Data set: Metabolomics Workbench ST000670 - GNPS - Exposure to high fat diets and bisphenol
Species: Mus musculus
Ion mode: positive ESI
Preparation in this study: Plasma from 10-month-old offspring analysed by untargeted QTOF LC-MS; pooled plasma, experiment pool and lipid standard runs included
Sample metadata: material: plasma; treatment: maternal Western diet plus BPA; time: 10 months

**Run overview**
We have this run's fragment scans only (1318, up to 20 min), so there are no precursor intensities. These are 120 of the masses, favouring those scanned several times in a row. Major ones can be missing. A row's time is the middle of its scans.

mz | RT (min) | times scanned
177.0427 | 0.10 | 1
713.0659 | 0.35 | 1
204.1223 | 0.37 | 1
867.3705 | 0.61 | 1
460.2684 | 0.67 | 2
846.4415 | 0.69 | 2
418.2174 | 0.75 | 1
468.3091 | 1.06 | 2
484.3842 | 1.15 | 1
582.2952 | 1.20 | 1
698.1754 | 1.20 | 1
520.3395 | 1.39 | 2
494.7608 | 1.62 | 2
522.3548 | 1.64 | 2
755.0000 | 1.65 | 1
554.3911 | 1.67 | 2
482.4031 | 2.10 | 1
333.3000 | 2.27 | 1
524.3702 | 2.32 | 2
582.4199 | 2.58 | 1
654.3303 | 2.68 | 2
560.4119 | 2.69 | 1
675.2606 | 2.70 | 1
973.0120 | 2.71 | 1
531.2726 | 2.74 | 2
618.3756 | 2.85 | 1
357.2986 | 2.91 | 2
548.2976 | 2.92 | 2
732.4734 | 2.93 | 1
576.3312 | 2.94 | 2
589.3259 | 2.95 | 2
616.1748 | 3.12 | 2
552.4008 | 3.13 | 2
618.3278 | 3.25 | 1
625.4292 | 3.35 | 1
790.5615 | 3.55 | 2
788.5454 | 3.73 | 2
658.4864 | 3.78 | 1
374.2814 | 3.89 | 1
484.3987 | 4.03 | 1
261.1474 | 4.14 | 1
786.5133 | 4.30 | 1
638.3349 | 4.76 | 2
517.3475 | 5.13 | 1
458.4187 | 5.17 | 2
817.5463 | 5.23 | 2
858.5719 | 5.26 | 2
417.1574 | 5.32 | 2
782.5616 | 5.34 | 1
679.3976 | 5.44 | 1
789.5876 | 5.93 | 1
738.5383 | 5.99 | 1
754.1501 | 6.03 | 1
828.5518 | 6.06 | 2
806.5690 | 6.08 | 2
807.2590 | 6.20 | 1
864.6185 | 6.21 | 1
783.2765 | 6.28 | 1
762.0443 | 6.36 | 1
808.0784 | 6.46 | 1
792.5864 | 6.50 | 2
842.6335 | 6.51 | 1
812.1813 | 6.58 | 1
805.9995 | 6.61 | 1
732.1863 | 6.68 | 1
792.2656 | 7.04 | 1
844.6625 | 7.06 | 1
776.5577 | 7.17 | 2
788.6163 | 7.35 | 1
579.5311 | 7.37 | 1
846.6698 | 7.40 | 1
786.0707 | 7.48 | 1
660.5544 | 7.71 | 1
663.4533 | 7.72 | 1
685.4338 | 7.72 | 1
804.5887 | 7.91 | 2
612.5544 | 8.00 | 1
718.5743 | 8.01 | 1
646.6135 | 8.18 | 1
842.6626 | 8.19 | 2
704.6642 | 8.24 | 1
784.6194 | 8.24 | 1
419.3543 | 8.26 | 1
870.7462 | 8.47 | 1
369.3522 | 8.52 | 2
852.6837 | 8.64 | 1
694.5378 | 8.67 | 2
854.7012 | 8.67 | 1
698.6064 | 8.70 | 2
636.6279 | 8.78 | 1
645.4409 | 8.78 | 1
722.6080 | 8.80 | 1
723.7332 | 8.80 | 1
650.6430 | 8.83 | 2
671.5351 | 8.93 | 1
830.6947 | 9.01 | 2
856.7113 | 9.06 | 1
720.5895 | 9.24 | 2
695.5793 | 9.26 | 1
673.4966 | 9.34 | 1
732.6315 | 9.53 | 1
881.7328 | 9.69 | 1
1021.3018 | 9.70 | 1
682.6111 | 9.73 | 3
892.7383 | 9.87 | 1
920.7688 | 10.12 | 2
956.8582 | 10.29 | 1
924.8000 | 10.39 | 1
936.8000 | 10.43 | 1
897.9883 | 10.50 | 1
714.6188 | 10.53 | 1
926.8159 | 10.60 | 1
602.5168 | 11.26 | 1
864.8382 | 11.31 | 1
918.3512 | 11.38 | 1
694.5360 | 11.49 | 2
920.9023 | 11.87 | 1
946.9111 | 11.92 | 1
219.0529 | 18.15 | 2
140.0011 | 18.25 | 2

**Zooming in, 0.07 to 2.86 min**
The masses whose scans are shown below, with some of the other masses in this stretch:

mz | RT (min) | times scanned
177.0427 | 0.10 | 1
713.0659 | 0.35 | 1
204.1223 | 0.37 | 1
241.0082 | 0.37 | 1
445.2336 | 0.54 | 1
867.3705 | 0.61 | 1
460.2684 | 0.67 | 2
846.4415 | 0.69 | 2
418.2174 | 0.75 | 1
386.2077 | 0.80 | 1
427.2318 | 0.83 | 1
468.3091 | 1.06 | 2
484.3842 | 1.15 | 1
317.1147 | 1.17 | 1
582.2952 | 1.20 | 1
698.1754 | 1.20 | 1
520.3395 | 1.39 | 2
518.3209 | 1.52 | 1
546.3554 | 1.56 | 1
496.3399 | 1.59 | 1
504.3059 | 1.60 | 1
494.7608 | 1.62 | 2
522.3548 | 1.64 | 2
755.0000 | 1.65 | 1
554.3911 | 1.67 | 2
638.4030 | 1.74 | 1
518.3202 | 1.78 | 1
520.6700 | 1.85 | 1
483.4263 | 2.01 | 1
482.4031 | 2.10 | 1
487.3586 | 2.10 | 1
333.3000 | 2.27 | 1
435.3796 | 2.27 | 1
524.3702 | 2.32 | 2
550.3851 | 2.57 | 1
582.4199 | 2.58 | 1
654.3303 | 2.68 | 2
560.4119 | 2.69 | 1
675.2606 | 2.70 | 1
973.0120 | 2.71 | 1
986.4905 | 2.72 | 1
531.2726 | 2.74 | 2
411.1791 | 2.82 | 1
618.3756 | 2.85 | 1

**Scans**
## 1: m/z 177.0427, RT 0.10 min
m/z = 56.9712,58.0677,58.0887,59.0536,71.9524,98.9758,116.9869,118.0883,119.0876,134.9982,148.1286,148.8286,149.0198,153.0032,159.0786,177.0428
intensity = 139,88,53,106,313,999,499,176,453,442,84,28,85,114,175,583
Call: Probably not a sample metabolite as such: calcium adduct ion, CaC3H11N3O3+.

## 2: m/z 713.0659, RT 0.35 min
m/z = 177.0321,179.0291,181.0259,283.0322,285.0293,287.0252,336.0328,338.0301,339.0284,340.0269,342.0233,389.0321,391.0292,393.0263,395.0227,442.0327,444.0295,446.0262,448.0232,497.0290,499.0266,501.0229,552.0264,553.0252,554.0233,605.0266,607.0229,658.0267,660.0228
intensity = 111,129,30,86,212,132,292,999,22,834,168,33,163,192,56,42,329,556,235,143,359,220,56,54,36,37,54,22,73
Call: Ranked ion formulas (unconfirmed): C18H26N4O24P+ 0.20.

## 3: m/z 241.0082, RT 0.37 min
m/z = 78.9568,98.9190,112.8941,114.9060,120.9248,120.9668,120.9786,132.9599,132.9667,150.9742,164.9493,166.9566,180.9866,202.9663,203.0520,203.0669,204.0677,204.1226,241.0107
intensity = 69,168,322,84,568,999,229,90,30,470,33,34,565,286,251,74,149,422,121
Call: Reads as inorganic or metal-containing ion.

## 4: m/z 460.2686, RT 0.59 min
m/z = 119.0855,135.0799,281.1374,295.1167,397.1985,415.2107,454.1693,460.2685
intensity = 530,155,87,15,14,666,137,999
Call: Ion formula probably C26H38NO6+.
Fragment ions:
- 460.2685 C26H38NO6+ (precursor)
- 415.2107 C24H31O6+ (loss of C2H7N)
- 281.1374 C15H21O5+ (loss of C11H17NO)
- 135.0799 C9H11O+
- 119.0855 C9H11+

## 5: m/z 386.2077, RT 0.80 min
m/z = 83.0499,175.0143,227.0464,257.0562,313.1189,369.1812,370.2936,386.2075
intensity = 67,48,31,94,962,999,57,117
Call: Ion formula probably C19H33NO5P+.
Fragment ions:
- 386.2075 C19H33NO5P+ (precursor)
- 369.1812 C19H30O5P+ (loss of NH3)
- 313.1189 C15H22O5P+ (loss of C4H11N)
- 257.0562 C11H14O5P+ (loss of C8H19N)
- 175.0143 C6H8O4P+
- 83.0499 C5H7O+

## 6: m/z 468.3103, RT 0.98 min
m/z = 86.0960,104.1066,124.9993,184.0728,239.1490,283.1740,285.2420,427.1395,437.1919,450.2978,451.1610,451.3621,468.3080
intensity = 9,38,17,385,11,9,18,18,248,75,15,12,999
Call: Level 3: LPC 14:0 | C22H46NO7P | [M+H]+.
Fragment ions:
- 468.3080 C22H47NO7P+ (precursor)
- 450.2978 C22H45NO6P+ (loss of H2O)
- 285.2420 C17H33O3+ (loss of C5H14NO4P)
- 184.0728 C5H15NO4P+
- 124.9993 C2H6O4P+
- 104.1066 C5H14NO+

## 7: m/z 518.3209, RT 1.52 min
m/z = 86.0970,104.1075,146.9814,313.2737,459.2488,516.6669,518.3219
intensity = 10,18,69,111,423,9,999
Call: Tentatively the lipid LPC 16:0 (C24H50NO7P, [M+Na]+).
Fragment ions:
- 518.3219 C24H50NNaO7P+ (precursor)
- 459.2488 C21H41NaO7P+ (loss of C3H9N)
- 313.2737 C19H37O3+
- 146.9814 C2H5NaO4P+
- 104.1075 C5H14NO+

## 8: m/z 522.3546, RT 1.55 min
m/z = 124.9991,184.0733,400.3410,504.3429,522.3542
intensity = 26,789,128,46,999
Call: The ion is C26H53NO7P+. Class: Glycerophospholipids.
Fragment ions:
- 522.3542 C26H53NO7P+ (precursor)
- 504.3429 C26H51NO6P+ (loss of H2O)
- 400.3410 C23H46NO4+ (loss of C3H7O3P)
- 184.0733 C5H15NO4P+

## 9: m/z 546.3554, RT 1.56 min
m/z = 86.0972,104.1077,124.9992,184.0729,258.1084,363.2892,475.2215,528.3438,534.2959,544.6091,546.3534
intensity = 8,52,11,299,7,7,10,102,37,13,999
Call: lysophosphatidylcholine; LPC 20:3; C28H52NO7P; [M+H]+. The chain is known only by its carbons and double bonds.
Fragment ions:
- 546.3534 C28H53NO7P+ (precursor)
- 528.3438 C28H51NO6P+ (loss of H2O)
- 184.0729 C5H15NO4P+
- 104.1077 C5H14NO+

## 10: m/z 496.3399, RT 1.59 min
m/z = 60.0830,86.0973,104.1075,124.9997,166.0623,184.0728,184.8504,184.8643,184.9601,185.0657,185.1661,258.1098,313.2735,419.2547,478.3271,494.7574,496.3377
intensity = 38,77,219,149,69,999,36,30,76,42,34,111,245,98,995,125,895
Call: Appears at about the same time as scan 7, and together they fit one molecule, C24H50NO7P, as [M+Na]+ there and [M+H]+ here. lysophosphatidylcholine; LPC 16:0; C24H50NO7P; [M+H]+. Branching and the place of the chain on the backbone are not determined.
Fragment ions:
- 496.3377 C24H51NO7P+ (precursor)
- 478.3271 C24H49NO6P+ (loss of H2O)
- 419.2547 C21H40O6P+
- 313.2735 C19H37O3+ (loss of C5H14NO4P)
- 258.1098 C8H21NO6P+
- 184.0728 C5H15NO4P+
- 166.0623 C5H13NO3P+
- 124.9997 C2H6O4P+
- 104.1075 C5H14NO+
- 86.0973 C5H12N+

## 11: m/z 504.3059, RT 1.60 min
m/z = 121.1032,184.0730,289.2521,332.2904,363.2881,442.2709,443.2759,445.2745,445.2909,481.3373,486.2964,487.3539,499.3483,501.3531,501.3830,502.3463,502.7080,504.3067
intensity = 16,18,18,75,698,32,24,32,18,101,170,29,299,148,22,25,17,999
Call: Level 3: LPE 20:3 | C25H46NO7P | [M+H]+.
Fragment ions:
- 504.3067 C25H47NO7P+ (precursor)
- 486.2964 C25H45NO6P+ (loss of H2O)
- 442.2709 C23H41NO5P+ (loss of C2H6O2)
- 363.2881 C23H39O3+ (loss of C2H8NO4P)

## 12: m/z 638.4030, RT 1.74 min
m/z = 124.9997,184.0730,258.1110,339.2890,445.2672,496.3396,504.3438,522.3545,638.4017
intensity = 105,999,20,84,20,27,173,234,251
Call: Ranked ion formulas (unconfirmed): C31H61NO10P+ 0.49.

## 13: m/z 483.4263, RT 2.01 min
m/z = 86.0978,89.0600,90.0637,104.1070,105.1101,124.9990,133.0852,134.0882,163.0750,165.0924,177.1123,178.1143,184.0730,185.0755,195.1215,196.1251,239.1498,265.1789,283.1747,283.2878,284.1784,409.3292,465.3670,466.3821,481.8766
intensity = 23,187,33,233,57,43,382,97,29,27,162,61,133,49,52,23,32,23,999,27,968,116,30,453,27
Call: By mass alone: 104.1070 C5H14NO+, 89.0600 C4H9O2+. Often a marker: 104.1070 (choline), 89.0600 (polyethylene glycol unit); isomers are possible.

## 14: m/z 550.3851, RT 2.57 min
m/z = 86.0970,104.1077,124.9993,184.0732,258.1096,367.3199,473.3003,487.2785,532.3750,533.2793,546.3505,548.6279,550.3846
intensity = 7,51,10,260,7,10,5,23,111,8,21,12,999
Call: Fragments are those of a lysophosphatidylcholine. Mass fits LPC 20:1, C28H56NO7P, as [M+H]+.
Fragment ions:
- 550.3846 C28H57NO7P+ (precursor)
- 532.3750 C28H55NO6P+ (loss of H2O)
- 184.0732 C5H15NO4P+
- 104.1077 C5H14NO+

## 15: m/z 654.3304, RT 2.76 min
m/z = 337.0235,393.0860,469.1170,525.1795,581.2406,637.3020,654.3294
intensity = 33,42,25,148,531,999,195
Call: Tentatively CC(C)(C)c1ccc(OP2(=O)OCC3(CO2)COP(=O)(Oc2ccc(C(C)(C)C)cc2C(C)(C)C)OC3)c(C(C)(C)C)c1 (C33H50O8P2, [M+NH4]+).
Ranked candidates for C33H50O8P2 [M+NH4]+:
- CC(C)(C)c1ccc(OP2(=O)OCC3(CO2)COP(=O)(Oc2ccc(C(C)(C)C)cc2C(C)(C)C)OC3)c(C(C)(C)C)c1, p=63%
- none of these, p=37%
Fragment ions:
- 654.3294 C33H54NO8P2+ (precursor)
- 637.3020 C33H51O8P2+ (loss of NH3)
- 581.2406 C29H43O8P2+ (loss of C4H11N)
- 525.1795 C25H35O8P2+ (loss of C8H19N)
- 393.0860 C15H23O8P2+

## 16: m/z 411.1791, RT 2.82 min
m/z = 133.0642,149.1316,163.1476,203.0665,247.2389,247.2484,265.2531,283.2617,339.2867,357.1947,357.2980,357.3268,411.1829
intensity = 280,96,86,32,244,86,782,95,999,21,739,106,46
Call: By mass alone: 163.1476 C12H19+, 149.1316 C11H17+.

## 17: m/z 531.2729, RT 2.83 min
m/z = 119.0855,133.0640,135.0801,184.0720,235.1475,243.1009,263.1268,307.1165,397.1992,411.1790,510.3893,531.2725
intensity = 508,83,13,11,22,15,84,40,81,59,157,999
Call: Ion formula probably C33H39O6+. This ion alone may not settle the call.
Fragment ions:
- 531.2725 C33H39O6+ (precursor)
- 411.1790 C24H27O6+ (loss of C9H12)
- 397.1992 C24H29O5+ (loss of C9H10O)
- 307.1165 C16H19O6+
- 263.1268 C15H19O4+
- 235.1475 C18H19+
- 133.0640 C9H9O+
- 119.0855 C9H11+

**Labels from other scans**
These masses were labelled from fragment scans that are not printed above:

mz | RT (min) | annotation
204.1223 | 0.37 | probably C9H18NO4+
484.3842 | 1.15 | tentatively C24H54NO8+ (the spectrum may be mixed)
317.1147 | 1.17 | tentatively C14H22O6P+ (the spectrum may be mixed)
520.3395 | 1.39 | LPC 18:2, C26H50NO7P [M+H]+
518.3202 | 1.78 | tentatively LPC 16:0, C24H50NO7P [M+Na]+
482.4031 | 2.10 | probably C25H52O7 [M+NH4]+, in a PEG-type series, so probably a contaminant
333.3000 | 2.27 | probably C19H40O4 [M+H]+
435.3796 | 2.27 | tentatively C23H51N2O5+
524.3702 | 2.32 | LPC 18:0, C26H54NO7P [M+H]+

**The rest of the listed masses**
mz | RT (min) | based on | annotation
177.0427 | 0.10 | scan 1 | probably a calcium adduct ion
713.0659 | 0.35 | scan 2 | unlabelled
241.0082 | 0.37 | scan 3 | probably an inorganic or metal-containing ion
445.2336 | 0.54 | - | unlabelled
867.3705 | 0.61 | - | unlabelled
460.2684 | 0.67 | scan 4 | tentatively C26H38NO6+
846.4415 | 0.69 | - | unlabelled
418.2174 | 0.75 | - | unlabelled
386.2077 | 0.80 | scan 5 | tentatively C19H33NO5P+
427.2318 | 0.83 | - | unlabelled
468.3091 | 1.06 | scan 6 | LPC 14:0, C22H46NO7P [M+H]+
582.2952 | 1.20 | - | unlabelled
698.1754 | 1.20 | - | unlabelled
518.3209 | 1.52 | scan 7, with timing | probably [M+Na]+ of the molecule that gives 496.3399 (LPC 16:0)
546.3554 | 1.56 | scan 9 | LPC 20:3, C28H52NO7P [M+H]+
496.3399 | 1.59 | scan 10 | LPC 16:0, C24H50NO7P [M+H]+
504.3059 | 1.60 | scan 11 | LPE 20:3, C25H46NO7P [M+H]+
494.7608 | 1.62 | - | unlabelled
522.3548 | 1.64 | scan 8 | C26H53NO7P+
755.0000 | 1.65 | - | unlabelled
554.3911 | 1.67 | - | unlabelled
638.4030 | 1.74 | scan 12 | unlabelled
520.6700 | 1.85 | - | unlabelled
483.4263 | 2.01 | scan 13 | unlabelled
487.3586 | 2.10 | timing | probably [M+Na]+ of the molecule that gives 482.4031 (C25H52O7), in a PEG-type series, so probably a contaminant
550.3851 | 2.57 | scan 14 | LPC 20:1, C28H56NO7P [M+H]+
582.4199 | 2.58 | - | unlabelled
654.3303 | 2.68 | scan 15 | tentatively CC(C)(C)c1ccc(OP2(=O)OCC3(CO2)COP(=O)(Oc2ccc(C(C)(C)C)cc2C(C)(C)C)OC3)c(C(C)(C)C)c1, C33H50O8P2 [M+NH4]+, usually a lab contaminant
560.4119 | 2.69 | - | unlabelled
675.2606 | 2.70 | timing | probably [M+K]+ of the molecule that gives 654.3303 (C33H50O8P2), usually a lab contaminant
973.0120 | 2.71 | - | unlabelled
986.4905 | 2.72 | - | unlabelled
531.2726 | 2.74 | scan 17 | tentatively C33H39O6+
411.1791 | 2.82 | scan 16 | unlabelled
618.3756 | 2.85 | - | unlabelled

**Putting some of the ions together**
- At 1.59 min, 2 masses probably come from one molecule, LPC 16:0 (C24H50NO7P): 496.3399 [M+H]+ and 518.3209 [M+Na]+.
- At 2.10 min, 2 masses probably come from one molecule, C25H52O7, in a PEG-type series, so probably a contaminant: 482.4031 [M+NH4]+ and 487.3586 [M+Na]+.
- At 2.68 min, 2 masses probably come from one molecule, tentatively CC(C)(C)c1ccc(OP2(=O)OCC3(CO2)COP(=O)(Oc2ccc(C(C)(C)C)cc2C(C)(C)C)OC3)c(C(C)(C)C)c1 (C33H50O8P2), usually a lab contaminant: 654.3303 [M+NH4]+ and 675.2606 [M+K]+.